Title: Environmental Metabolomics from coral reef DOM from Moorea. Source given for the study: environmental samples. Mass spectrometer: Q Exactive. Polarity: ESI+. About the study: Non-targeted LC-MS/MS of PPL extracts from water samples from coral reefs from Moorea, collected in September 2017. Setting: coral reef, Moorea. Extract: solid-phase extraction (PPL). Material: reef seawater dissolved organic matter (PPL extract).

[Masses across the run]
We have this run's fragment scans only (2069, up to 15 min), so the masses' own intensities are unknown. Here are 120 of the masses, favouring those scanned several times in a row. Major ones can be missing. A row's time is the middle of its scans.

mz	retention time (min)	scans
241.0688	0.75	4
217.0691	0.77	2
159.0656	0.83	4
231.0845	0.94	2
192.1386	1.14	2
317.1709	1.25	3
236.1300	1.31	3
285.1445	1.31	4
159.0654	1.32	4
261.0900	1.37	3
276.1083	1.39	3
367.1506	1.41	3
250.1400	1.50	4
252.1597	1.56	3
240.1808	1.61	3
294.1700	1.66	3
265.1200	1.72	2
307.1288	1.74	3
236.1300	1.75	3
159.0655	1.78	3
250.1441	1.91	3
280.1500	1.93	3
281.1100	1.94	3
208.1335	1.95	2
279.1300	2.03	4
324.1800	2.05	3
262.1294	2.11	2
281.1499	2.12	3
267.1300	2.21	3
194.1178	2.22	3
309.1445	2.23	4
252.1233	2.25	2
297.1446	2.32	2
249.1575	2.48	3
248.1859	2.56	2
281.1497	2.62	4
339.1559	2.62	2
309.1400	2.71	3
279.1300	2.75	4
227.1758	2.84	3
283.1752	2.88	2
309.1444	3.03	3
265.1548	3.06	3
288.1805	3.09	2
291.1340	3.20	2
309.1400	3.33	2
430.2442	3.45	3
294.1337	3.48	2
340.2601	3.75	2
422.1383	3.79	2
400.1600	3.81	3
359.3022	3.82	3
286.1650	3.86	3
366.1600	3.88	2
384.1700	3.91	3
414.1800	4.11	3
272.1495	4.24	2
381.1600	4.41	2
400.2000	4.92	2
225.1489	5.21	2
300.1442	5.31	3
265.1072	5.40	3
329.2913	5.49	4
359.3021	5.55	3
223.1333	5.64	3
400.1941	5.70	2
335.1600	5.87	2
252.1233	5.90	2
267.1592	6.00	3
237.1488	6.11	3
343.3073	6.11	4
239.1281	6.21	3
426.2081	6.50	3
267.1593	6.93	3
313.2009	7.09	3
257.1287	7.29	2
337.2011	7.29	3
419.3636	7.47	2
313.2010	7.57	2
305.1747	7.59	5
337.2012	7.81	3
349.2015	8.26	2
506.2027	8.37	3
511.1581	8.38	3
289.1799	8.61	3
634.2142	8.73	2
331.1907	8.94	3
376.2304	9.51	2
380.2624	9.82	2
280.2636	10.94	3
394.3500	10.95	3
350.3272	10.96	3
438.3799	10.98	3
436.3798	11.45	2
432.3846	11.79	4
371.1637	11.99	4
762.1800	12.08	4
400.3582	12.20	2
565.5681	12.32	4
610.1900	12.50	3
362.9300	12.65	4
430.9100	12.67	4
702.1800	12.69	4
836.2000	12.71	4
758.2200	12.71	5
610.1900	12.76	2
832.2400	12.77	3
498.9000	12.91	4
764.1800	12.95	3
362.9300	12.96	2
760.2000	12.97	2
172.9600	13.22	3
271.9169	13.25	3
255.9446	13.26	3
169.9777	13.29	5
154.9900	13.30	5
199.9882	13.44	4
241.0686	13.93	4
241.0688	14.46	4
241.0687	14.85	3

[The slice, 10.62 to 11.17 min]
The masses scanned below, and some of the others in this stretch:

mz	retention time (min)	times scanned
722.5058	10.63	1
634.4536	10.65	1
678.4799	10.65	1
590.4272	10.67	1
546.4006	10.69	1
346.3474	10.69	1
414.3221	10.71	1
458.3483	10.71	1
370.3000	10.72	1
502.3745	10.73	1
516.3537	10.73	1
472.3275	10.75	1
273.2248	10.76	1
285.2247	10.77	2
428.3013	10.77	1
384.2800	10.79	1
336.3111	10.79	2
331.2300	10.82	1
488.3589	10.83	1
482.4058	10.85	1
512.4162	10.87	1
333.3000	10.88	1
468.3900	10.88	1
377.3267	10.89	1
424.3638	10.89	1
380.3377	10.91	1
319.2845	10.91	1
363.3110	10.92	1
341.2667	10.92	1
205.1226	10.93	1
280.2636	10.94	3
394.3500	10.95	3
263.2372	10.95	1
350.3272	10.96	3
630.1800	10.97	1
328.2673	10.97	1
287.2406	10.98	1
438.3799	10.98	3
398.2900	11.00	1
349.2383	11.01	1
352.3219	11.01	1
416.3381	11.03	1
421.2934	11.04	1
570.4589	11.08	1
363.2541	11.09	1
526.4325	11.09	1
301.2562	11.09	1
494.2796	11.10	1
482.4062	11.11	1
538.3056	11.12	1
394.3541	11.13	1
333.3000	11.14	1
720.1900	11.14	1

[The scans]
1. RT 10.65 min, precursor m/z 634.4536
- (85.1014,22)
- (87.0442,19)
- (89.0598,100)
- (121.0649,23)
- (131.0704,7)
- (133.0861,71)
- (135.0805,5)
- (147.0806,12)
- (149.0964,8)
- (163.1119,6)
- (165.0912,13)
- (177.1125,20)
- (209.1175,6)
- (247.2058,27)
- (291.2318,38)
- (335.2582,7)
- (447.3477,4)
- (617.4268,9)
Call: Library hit: Nonoxynol-9; C33H60O10; [M+NH4]+; C(COCCOCCOCCOc1ccc(CCCCCCCCC)cc1)OCCOCCOCCOCCOCCO.
Peaks: m/z 617.4268 C33H61O10+ (loss of NH3) | m/z 335.2582 C21H35O3+ | m/z 291.2318 C19H31O2+ | m/z 247.2058 C17H27O+ | m/z 209.1175 C12H17O3+ | m/z 177.1125 C8H17O4+ | m/z 165.0912 C10H13O2+ | m/z 163.1119 C11H15O+ | m/z 149.0964 C10H13O+ | m/z 147.0806 C10H11O+ | m/z 135.0805 C9H11O+ | m/z 133.0861 C6H13O3+ | m/z 131.0704 C6H11O3+ | m/z 121.0649 C8H9O+ | m/z 89.0598 C4H9O2+ | m/z 87.0442 C4H7O2+ | m/z 85.1014 C6H13+

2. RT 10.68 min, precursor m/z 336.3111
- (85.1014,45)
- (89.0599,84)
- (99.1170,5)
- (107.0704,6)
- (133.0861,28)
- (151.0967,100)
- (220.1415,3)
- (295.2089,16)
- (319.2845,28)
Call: [M+NH4]+ of C18H38O4; probably Triethylene Glycol Monododecyl Ether, CCCCCCCCCCCCOCCOCCOCCO or a near isomer. Confidence 0.72.
Peaks: m/z 319.2845 C18H39O4+ (loss of NH3) | m/z 151.0967 C6H15O4+ | m/z 107.0704 C4H11O3+ | m/z 99.1170 C7H15+ | m/z 85.1014 C6H13+

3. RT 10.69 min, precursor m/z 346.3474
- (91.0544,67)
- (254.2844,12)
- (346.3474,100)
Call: The ion is C24H44N+. Confidence 1.00.
Peaks: m/z 346.3474 C24H44N+ precursor | m/z 254.2844 C17H36N+ (loss of C7H8) | m/z 91.0544 C7H7+
Possible structures (probability): benzyl-dimethyl-pentadecylazanium, CCCCCCCCCCCCCCC[N+](C)(C)Cc1ccccc1 as [M]+ 0.30 | N-benzylheptadecan-1-amine, CCCCCCCCCCCCCCCCCNCc1ccccc1 as [M+H]+ 0.10 | N-benzyl-N-methylhexadecan-1-amine, CCCCCCCCCCCCCCCCN(C)Cc1ccccc1 as [M+H]+ 0.03 | something else 0.57

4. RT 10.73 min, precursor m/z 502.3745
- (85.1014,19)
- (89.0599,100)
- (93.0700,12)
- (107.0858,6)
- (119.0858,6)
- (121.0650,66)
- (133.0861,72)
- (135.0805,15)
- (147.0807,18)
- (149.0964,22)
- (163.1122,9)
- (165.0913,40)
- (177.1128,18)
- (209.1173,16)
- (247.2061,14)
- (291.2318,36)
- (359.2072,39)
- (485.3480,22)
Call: The ion is C27H52NO7+. Confidence 1.00.
Peaks: m/z 485.3480 C27H49O7+ (loss of NH3) | m/z 359.2072 C18H31O7+ | m/z 247.2061 C17H27O+ | m/z 209.1173 C12H17O3+ | m/z 165.0913 C10H13O2+ | m/z 163.1122 C11H15O+ | m/z 149.0964 C10H13O+ | m/z 147.0807 C10H11O+ | m/z 135.0805 C9H11O+ | m/z 121.0650 C8H9O+ | m/z 119.0858 C9H11+ | m/z 107.0858 C8H11+ | m/z 93.0700 C7H9+ | m/z 85.1014 C6H13+

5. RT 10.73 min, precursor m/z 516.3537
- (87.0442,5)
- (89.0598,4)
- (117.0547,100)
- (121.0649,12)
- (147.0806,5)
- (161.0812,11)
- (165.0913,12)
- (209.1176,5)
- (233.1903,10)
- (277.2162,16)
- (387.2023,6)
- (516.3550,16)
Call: Likely formula C27H46O8 ([M+NH4]+, ion C27H50NO8+). Confidence 1.00.
Peaks: m/z 516.3550 C27H50NO8+ precursor | m/z 387.2023 C19H31O8+ | m/z 277.2162 C18H29O2+ | m/z 233.1903 C16H25O+ | m/z 209.1176 C12H17O3+ | m/z 165.0913 C10H13O2+ | m/z 161.0812 C7H13O4+ | m/z 147.0806 C10H11O+ | m/z 121.0649 C8H9O+ | m/z 117.0547 C5H9O3+ | m/z 87.0442 C4H7O2+
Possible structures for C27H46O8 [M+NH4]+ (probability): COC(=O)COCCOCCOCCOCCOCCOc1ccc(C(C)(C)CC(C)(C)C)cc1 (in silico) 0.23 | something else 0.77

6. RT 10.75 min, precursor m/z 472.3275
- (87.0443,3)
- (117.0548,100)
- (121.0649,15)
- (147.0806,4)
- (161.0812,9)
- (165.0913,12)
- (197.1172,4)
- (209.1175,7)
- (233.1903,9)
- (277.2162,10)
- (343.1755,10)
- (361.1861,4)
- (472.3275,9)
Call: Likely formula C25H42O7 ([M+NH4]+, ion C25H46NO7+). Confidence 0.99. Class: Benzene and substituted derivatives.
Peaks: m/z 472.3275 C25H46NO7+ precursor | m/z 343.1755 C17H27O7+ | m/z 277.2162 C18H29O2+ | m/z 233.1903 C16H25O+ | m/z 209.1175 C12H17O3+ | m/z 165.0913 C10H13O2+ | m/z 161.0812 C7H13O4+ | m/z 147.0806 C10H11O+ | m/z 121.0649 C8H9O+ | m/z 117.0548 C5H9O3+
Possible structures for C25H42O7 [M+NH4]+ (probability): COC(=O)COCCOCCOCCOCCOc1ccc(C(C)(C)CC(C)(C)C)cc1 (in silico) 0.21 | CCCCCCCCc1ccc(OCCOCCOCCOCCOCC(=O)OC)cc1 0.04 | something else 0.75

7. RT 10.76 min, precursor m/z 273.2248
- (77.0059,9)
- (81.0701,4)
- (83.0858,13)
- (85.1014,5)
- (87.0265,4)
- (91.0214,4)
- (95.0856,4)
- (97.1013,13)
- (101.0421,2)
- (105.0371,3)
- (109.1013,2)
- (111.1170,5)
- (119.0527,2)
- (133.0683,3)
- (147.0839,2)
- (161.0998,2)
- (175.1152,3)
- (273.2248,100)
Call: Likely formula C16H32OS ([M+H]+, ion C16H33OS+). Confidence 0.90.
Peaks: m/z 273.2248 C16H33OS+ precursor | m/z 175.1152 C9H19OS+ (loss of C7H14) | m/z 161.0998 C8H17OS+ | m/z 147.0839 C7H15OS+ | m/z 133.0683 C6H13OS+ | m/z 119.0527 C5H11OS+ | m/z 111.1170 C8H15+ | m/z 109.1013 C8H13+ | m/z 105.0371 C4H9OS+ | m/z 101.0421 C5H9S+ | m/z 97.1013 C7H13+ | m/z 95.0856 C7H11+ | m/z 91.0214 C3H7OS+ | m/z 87.0265 C4H7S+ | m/z 85.1014 C6H13+ | m/z 83.0858 C6H11+ | m/z 81.0701 C6H9+ | m/z 77.0059 C2H5OS+

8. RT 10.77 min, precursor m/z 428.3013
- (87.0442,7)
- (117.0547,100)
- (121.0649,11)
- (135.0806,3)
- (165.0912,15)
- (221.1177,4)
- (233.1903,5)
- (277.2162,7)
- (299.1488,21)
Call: Likely formula C23H38O6 ([M+NH4]+, ion C23H42NO6+). Confidence 0.99.
Peaks: m/z 299.1488 C15H23O6+ | m/z 277.2162 C18H29O2+ | m/z 233.1903 C16H25O+ | m/z 221.1177 C13H17O3+ | m/z 165.0912 C10H13O2+ | m/z 121.0649 C8H9O+ | m/z 117.0547 C5H9O3+ | m/z 87.0442 C4H7O2+
Possible structures for C23H38O6 [M+NH4]+ (probability): COC(=O)COCCOCCOCCOc1ccc(C(C)(C)CC(C)(C)C)cc1 (in silico) 0.20 | CCCCCCCCc1ccc(OCCOCCOCCOCC(=O)OC)cc1 0.04 | something else 0.76

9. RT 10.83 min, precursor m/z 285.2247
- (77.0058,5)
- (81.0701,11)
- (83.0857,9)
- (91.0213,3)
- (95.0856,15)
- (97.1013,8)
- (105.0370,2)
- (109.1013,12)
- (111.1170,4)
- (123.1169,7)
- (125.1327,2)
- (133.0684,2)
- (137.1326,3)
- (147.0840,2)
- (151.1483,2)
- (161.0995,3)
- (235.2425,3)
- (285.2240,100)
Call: Likely formula C17H32OS ([M+H]+, ion C17H33OS+). Confidence 0.91.
Peaks: m/z 285.2240 C17H33OS+ precursor | m/z 235.2425 C17H31+ (loss of H2OS) | m/z 161.0995 C8H17OS+ | m/z 151.1483 C11H19+ | m/z 147.0840 C7H15OS+ | m/z 137.1326 C10H17+ | m/z 133.0684 C6H13OS+ | m/z 125.1327 C9H17+ | m/z 123.1169 C9H15+ | m/z 111.1170 C8H15+ | m/z 109.1013 C8H13+ | m/z 105.0370 C4H9OS+ | m/z 97.1013 C7H13+ | m/z 95.0856 C7H11+ | m/z 91.0213 C3H7OS+ | m/z 83.0857 C6H11+ | m/z 81.0701 C6H9+ | m/z 77.0058 C2H5OS+

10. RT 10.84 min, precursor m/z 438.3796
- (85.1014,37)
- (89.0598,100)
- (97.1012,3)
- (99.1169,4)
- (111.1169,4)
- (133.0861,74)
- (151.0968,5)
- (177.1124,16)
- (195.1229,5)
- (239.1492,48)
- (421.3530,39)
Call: Likely formula C23H48O6 ([M+NH4]+, ion C23H52NO6+). Confidence 0.99.
Peaks: m/z 421.3530 C23H49O6+ (loss of NH3) | m/z 239.1492 C10H23O6+ | m/z 195.1229 C8H19O5+ | m/z 151.0968 C6H15O4+ | m/z 111.1169 C8H15+ | m/z 85.1014 C6H13+

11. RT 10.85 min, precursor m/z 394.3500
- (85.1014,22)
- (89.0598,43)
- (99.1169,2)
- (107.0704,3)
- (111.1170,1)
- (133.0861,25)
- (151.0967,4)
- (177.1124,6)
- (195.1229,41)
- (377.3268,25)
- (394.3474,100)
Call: Fragments with one fitting formula: 151.0967 C6H15O4+, 133.0861 C6H13O3+, 107.0704 C4H11O3+, 89.0598 C4H9O2+, 85.1014 C6H13+.

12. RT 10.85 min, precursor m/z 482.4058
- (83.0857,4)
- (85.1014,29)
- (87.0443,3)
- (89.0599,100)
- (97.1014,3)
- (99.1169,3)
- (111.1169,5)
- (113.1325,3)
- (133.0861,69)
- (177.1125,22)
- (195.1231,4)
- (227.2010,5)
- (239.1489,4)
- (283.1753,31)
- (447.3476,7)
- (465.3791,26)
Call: Likely formula C25H52O7 ([M+NH4]+, ion C25H56NO7+). Confidence 0.98.
Peaks: m/z 465.3791 C25H53O7+ (loss of NH3) | m/z 283.1753 C12H27O7+ | m/z 239.1489 C10H23O6+ | m/z 227.2010 C14H27O2+ | m/z 111.1169 C8H15+ | m/z 85.1014 C6H13+

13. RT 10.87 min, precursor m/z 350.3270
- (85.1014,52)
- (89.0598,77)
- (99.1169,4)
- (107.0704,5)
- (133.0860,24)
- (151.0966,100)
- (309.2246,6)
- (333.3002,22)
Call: Tentatively 2-[2-(2-tridecoxyethoxy)ethoxy]ethanol, CCCCCCCCCCCCCOCCOCCOCCO or a related isomer (C19H40O4, [M+NH4]+). Confidence 0.57.
Peaks: m/z 333.3002 C19H41O4+ (loss of NH3) | m/z 151.0966 C6H15O4+ | m/z 107.0704 C4H11O3+ | m/z 99.1169 C7H15+ | m/z 85.1014 C6H13+

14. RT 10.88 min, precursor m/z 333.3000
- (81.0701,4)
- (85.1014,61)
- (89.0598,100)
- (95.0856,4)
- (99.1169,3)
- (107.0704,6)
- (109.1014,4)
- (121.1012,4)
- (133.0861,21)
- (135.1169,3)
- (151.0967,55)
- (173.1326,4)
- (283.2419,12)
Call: The ion is C19H41O4+. Confidence 1.00.
Peaks: m/z 151.0967 C6H15O4+ | m/z 107.0704 C4H11O3+ | m/z 85.1014 C6H13+ | m/z 81.0701 C6H9+

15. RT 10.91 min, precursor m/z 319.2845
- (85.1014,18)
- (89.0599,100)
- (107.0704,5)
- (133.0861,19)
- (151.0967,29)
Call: [M+H]+ of C18H38O4. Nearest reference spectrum Triethylene Glycol Monododecyl Ether, CCCCCCCCCCCCOCCOCCOCCO; the fit is partial, so an isomer is as likely. Branching and double-bond position are not determined by this spectrum.
Peaks: m/z 151.0967 C6H15O4+ | m/z 107.0704 C4H11O3+ | m/z 85.1014 C6H13+

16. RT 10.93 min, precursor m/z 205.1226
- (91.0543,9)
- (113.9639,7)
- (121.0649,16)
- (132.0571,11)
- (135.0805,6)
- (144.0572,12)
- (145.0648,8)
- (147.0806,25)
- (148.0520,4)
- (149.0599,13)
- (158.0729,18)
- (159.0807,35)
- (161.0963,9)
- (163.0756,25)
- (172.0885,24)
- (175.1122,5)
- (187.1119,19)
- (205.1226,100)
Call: The ion is C13H17O2+. Confidence 1.00.
Peaks: m/z 205.1226 C13H17O2+ precursor | m/z 187.1119 C13H15O+ (loss of H2O) | m/z 175.1122 C12H15O+ (loss of CH2O) | m/z 172.0885 C12H12O+• | m/z 163.0756 C10H11O2+ (loss of C3H6) | m/z 161.0963 C11H13O+ (loss of C2H4O) | m/z 159.0807 C11H11O+ (loss of C2H6O) | m/z 158.0729 C11H10O+• | m/z 149.0599 C9H9O2+ (loss of C4H8) | m/z 148.0520 C9H8O2+• | m/z 147.0806 C10H11O+ (loss of C3H6O) | m/z 145.0648 C10H9O+ (loss of C3H8O) | m/z 144.0572 C10H8O+• | m/z 135.0805 C9H11O+ (loss of C4H6O) | m/z 132.0571 C9H8O+• | m/z 121.0649 C8H9O+ (loss of C5H8O) | m/z 91.0543 C7H7+

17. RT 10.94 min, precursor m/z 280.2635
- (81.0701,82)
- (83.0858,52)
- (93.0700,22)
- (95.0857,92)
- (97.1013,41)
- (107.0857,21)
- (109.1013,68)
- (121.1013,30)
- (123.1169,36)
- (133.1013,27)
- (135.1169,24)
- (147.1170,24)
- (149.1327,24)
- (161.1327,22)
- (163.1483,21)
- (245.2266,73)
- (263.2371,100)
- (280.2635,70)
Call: The ion is C18H34NO+. Confidence 0.99.
Peaks: m/z 280.2635 C18H34NO+ precursor | m/z 263.2371 C18H31O+ (loss of NH3) | m/z 245.2266 C18H29+ (loss of H2O + NH3) | m/z 163.1483 C12H19+ | m/z 149.1327 C11H17+ | m/z 147.1170 C11H15+ | m/z 135.1169 C10H15+ | m/z 133.1013 C10H13+ | m/z 123.1169 C9H15+ | m/z 121.1013 C9H13+ | m/z 109.1013 C8H13+ | m/z 107.0857 C8H11+ | m/z 97.1013 C7H13+ | m/z 95.0857 C7H11+ | m/z 93.0700 C7H9+ | m/z 83.0858 C6H11+ | m/z 81.0701 C6H9+

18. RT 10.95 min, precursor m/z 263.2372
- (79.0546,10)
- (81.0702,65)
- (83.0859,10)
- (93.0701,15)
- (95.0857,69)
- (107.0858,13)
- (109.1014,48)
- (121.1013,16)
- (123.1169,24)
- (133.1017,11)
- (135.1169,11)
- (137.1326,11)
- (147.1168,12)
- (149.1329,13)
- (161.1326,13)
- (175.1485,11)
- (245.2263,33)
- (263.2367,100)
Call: The ion is C18H31O+. Confidence 1.00.
Peaks: m/z 263.2367 C18H31O+ precursor | m/z 245.2263 C18H29+ (loss of H2O) | m/z 175.1485 C13H19+ (loss of C5H12O) | m/z 161.1326 C12H17+ | m/z 149.1329 C11H17+ | m/z 147.1168 C11H15+ | m/z 137.1326 C10H17+ | m/z 135.1169 C10H15+ | m/z 133.1017 C10H13+ | m/z 123.1169 C9H15+ | m/z 121.1013 C9H13+ | m/z 109.1014 C8H13+ | m/z 107.0858 C8H11+ | m/z 95.0857 C7H11+ | m/z 93.0701 C7H9+ | m/z 83.0859 C6H11+ | m/z 81.0702 C6H9+ | m/z 79.0546 C6H7+

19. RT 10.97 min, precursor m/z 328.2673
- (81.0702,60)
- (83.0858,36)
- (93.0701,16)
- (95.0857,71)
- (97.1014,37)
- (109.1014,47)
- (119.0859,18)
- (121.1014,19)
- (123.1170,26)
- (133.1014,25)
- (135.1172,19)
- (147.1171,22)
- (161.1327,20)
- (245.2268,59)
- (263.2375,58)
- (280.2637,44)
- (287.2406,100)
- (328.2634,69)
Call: The ion is C19H38NOS+. This ion alone may not settle the call. Confidence 0.97.
Peaks: m/z 287.2406 C17H35OS+ (loss of C2H3N) | m/z 280.2637 C18H34NO+ (loss of CH4S) | m/z 263.2375 C18H31O+ | m/z 245.2268 C18H29+ | m/z 161.1327 C12H17+ | m/z 147.1171 C11H15+ | m/z 135.1172 C10H15+ | m/z 133.1014 C10H13+ | m/z 123.1170 C9H15+ | m/z 121.1014 C9H13+ | m/z 119.0859 C9H11+ | m/z 109.1014 C8H13+ | m/z 97.1014 C7H13+ | m/z 95.0857 C7H11+ | m/z 93.0701 C7H9+ | m/z 83.0858 C6H11+ | m/z 81.0702 C6H9+

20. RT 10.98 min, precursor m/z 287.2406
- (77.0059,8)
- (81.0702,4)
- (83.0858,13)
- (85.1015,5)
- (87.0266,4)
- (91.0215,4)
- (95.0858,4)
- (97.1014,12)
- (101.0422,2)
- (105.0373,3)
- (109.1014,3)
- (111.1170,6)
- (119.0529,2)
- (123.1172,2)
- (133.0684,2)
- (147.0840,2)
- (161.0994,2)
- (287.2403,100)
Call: Likely formula C17H34OS ([M+H]+, ion C17H35OS+). Confidence 0.95.
Peaks: m/z 287.2403 C17H35OS+ precursor | m/z 161.0994 C8H17OS+ | m/z 147.0840 C7H15OS+ | m/z 133.0684 C6H13OS+ | m/z 123.1172 C9H15+ | m/z 119.0529 C5H11OS+ | m/z 111.1170 C8H15+ | m/z 109.1014 C8H13+ | m/z 105.0373 C4H9OS+ | m/z 101.0422 C5H9S+ | m/z 97.1014 C7H13+ | m/z 95.0858 C7H11+ | m/z 91.0215 C3H7OS+ | m/z 87.0266 C4H7S+ | m/z 85.1015 C6H13+ | m/z 83.0858 C6H11+ | m/z 81.0702 C6H9+ | m/z 77.0059 C2H5OS+

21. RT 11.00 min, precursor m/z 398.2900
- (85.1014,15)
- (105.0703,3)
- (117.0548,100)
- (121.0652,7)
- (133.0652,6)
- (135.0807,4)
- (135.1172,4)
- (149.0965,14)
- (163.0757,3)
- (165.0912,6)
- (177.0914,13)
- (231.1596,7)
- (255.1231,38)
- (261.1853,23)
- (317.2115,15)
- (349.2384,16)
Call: Likely formula C22H36O5 ([M+NH4]+, ion C22H40NO5+). Confidence 0.95.
Peaks: m/z 349.2384 C21H33O4+ | m/z 317.2115 C20H29O3+ | m/z 255.1231 C13H19O5+ | m/z 231.1596 C12H23O4+ | m/z 177.0914 C11H13O2+ | m/z 165.0912 C10H13O2+ | m/z 149.0965 C10H13O+ | m/z 135.0807 C9H11O+ | m/z 133.0652 C9H9O+ | m/z 121.0652 C8H9O+ | m/z 117.0548 C5H9O3+ | m/z 85.1014 C6H13+

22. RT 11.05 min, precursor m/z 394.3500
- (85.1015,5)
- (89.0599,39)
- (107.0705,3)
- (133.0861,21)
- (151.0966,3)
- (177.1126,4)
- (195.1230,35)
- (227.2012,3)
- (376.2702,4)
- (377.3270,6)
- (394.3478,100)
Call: Fragments with one fitting formula: 151.0966 C6H15O4+, 133.0861 C6H13O3+, 107.0705 C4H11O3+, 89.0599 C4H9O2+, 85.1015 C6H13+.

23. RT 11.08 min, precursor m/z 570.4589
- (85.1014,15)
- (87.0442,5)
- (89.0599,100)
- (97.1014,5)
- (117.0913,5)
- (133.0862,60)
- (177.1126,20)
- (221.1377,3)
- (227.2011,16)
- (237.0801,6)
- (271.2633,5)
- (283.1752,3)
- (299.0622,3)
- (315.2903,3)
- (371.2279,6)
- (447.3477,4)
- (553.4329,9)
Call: Level 3: related to the [M+NH4]+ ion of Polidocanol, CCCCCCCCCCCCOCCOCCOCCOCCOCCOCCOCCOCCOCCO, with -CH2O (-30.0106 Da). Ion C29H64NO9+, neutral C29H60O9. The scaffold is a hypothesis.
Peaks: m/z 553.4329 C29H61O9+ (loss of NH3) | m/z 371.2279 C16H35O9+ | m/z 283.1752 C12H27O7+ | m/z 271.2633 C17H35O2+ | m/z 221.1377 C10H21O5+ | m/z 177.1126 C8H17O4+ | m/z 133.0862 C6H13O3+ | m/z 117.0913 C6H13O2+ | m/z 97.1014 C7H13+ | m/z 89.0599 C4H9O2+ | m/z 87.0442 C4H7O2+ | m/z 85.1014 C6H13+

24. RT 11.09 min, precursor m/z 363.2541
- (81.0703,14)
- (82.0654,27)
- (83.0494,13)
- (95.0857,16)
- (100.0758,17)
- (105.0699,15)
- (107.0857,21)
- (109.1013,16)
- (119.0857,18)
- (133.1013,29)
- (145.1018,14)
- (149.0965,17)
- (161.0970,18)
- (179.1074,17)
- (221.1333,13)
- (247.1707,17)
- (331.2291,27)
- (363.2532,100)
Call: The ion is C22H35O4+. Confidence 1.00.
Peaks: m/z 363.2532 C22H35O4+ precursor | m/z 179.1074 C11H15O2+ | m/z 161.0970 C11H13O+ | m/z 149.0965 C10H13O+ | m/z 145.1018 C11H13+ | m/z 133.1013 C10H13+ | m/z 119.0857 C9H11+ | m/z 109.1013 C8H13+ | m/z 107.0857 C8H11+ | m/z 105.0699 C8H9+ | m/z 95.0857 C7H11+ | m/z 83.0494 C5H7O+ | m/z 81.0703 C6H9+

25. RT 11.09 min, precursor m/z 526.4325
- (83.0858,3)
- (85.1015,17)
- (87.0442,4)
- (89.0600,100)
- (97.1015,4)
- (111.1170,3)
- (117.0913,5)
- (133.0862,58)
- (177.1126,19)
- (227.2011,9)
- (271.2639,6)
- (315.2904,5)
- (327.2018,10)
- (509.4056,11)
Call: Likely formula C27H56O8 ([M+NH4]+, ion C27H60NO8+). Confidence 0.95.
Peaks: m/z 509.4056 C27H57O8+ (loss of NH3) | m/z 327.2018 C14H31O8+ | m/z 271.2639 C17H35O2+ | m/z 227.2011 C14H27O2+ | m/z 117.0913 C6H13O2+ | m/z 97.1015 C7H13+ | m/z 85.1015 C6H13+
Possible structures for C27H56O8 [M+NH4]+ (probability): CCCCCCCCCCCCCOCCOCCOCCOCCOCCOCCOCCO 0.19 | CCCCCCCCCCCC(C)OCCOCCOCCOCCOCCOCCOCCO (in silico) 0.10 | something else 0.71

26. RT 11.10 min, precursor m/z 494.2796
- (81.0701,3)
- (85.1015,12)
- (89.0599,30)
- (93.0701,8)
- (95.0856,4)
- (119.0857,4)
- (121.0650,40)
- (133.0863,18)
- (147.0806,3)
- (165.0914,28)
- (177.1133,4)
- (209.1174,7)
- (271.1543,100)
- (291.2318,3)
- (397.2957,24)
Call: Likely formula C23H40O8S ([M+NH4]+, ion C23H44NO8S+). Confidence 0.98.
Peaks: m/z 397.2957 C23H41O5+ (loss of H3NO3S) | m/z 271.1543 C14H23O5+ | m/z 209.1174 C12H17O3+ | m/z 165.0914 C10H13O2+ | m/z 133.0863 C6H13O3+ | m/z 121.0650 C8H9O+ | m/z 93.0701 C7H9+ | m/z 89.0599 C4H9O2+ | m/z 85.1015 C6H13+

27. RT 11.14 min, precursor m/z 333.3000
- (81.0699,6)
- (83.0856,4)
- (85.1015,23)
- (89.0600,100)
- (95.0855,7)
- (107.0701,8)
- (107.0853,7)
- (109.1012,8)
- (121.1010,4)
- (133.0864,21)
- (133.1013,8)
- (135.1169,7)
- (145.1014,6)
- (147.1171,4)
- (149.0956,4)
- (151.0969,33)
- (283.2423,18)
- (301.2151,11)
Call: Tentatively 2-[2-(2-tridecoxyethoxy)ethoxy]ethanol, CCCCCCCCCCCCCOCCOCCOCCO or a related isomer (C19H40O4, [M+H]+). Confidence 0.51.
Peaks: m/z 151.0969 C6H15O4+ | m/z 135.1169 C10H15+ | m/z 133.1013 C10H13+ | m/z 109.1012 C8H13+ | m/z 107.0853 C8H11+ | m/z 107.0701 C4H11O3+ | m/z 95.0855 C7H11+ | m/z 85.1015 C6H13+ | m/z 81.0699 C6H9+
Possible structures for C19H40O4 [M+H]+ (probability): 2-[2-(2-tridecoxyethoxy)ethoxy]ethanol, CCCCCCCCCCCCCOCCOCCOCCO 0.18 | something else 0.82

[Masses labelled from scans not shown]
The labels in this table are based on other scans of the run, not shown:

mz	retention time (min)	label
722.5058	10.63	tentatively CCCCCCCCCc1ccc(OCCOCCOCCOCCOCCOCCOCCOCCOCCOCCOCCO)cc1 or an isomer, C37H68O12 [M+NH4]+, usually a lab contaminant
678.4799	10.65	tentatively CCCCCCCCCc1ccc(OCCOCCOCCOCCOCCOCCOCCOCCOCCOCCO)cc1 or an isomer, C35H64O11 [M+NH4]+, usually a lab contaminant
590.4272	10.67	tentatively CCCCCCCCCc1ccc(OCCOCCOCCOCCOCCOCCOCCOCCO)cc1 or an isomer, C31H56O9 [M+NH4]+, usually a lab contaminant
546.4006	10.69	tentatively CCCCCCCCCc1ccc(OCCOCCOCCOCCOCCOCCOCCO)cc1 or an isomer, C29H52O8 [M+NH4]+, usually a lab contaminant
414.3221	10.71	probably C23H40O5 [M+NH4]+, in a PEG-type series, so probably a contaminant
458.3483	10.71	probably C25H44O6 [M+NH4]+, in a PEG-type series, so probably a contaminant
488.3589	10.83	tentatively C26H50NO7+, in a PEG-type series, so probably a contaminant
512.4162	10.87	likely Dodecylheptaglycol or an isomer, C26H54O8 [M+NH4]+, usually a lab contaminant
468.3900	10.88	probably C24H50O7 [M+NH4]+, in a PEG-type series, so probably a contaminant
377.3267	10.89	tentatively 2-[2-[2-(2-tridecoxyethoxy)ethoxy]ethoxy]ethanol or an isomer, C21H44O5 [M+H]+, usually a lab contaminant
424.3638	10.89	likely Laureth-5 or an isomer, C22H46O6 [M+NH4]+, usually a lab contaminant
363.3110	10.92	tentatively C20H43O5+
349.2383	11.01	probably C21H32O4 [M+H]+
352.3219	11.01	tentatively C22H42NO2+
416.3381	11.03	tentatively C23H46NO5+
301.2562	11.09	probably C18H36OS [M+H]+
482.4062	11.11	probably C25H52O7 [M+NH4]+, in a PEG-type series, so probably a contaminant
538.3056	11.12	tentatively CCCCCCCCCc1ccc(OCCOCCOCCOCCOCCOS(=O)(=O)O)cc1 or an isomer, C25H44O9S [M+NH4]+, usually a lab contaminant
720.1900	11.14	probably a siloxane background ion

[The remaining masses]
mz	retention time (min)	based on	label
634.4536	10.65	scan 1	putatively Nonoxynol-9, C33H60O10 [M+NH4]+, usually a lab contaminant
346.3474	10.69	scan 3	C24H44N+
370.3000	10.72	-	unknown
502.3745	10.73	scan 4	C27H52NO7+, in a PEG-type series, so probably a contaminant
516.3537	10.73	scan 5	probably C27H46O8 [M+NH4]+
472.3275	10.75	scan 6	probably C25H42O7 [M+NH4]+
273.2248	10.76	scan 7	probably C16H32OS [M+H]+
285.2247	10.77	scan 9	probably C17H32OS [M+H]+
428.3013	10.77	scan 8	probably C23H38O6 [M+NH4]+
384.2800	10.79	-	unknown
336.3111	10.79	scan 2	likely Triethylene Glycol Monododecyl Ether or an isomer, C18H38O4 [M+NH4]+, usually a lab contaminant
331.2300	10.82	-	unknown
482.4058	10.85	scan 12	probably C25H52O7 [M+NH4]+, in a PEG-type series, so probably a contaminant
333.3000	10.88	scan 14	C19H41O4+
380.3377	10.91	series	likely an ethoxylated polymer, in a series 44.026 Da apart in neutral mass
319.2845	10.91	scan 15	tentatively Triethylene Glycol Monododecyl Ether or an isomer, C18H38O4 [M+H]+, usually a lab contaminant
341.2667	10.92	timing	probably [M+Na]+ of the molecule that gives 319.2845 (tentatively Triethylene Glycol Monododecyl Ether or an isomer), usually a lab contaminant
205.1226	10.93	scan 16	C13H17O2+
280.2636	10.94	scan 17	C18H34NO+
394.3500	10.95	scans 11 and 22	unknown
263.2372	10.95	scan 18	C18H31O+
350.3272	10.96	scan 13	tentatively 2-[2-(2-tridecoxyethoxy)ethoxy]ethanol or an isomer, C19H40O4 [M+NH4]+, usually a lab contaminant
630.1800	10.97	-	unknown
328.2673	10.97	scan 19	probably C19H38NOS+
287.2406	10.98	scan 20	probably C17H34OS [M+H]+
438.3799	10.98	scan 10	probably C23H48O6 [M+NH4]+, in a PEG-type series, so probably a contaminant
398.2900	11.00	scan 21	probably C22H36O5 [M+NH4]+
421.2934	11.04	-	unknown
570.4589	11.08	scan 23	probably C29H60O9 [M+NH4]+, in a PEG-type series, so probably a contaminant
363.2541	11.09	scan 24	C22H35O4+
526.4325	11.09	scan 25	probably C27H56O8 [M+NH4]+, in a PEG-type series, so probably a contaminant
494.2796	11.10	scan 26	probably C23H40O8S [M+NH4]+, in a PEG-type series, so probably a contaminant
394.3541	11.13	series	likely an ethoxylated polymer, in a series 44.026 Da apart in neutral mass
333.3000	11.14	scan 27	tentatively 2-[2-(2-tridecoxyethoxy)ethoxy]ethanol or an isomer, C19H40O4 [M+H]+, usually a lab contaminant

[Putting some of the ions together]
- At 10.91 min, 2 masses probably come from one molecule, tentatively Triethylene Glycol Monododecyl Ether or an isomer (C18H38O4), usually a lab contaminant: 319.2845 [M+H]+ and 341.2667 [M+Na]+.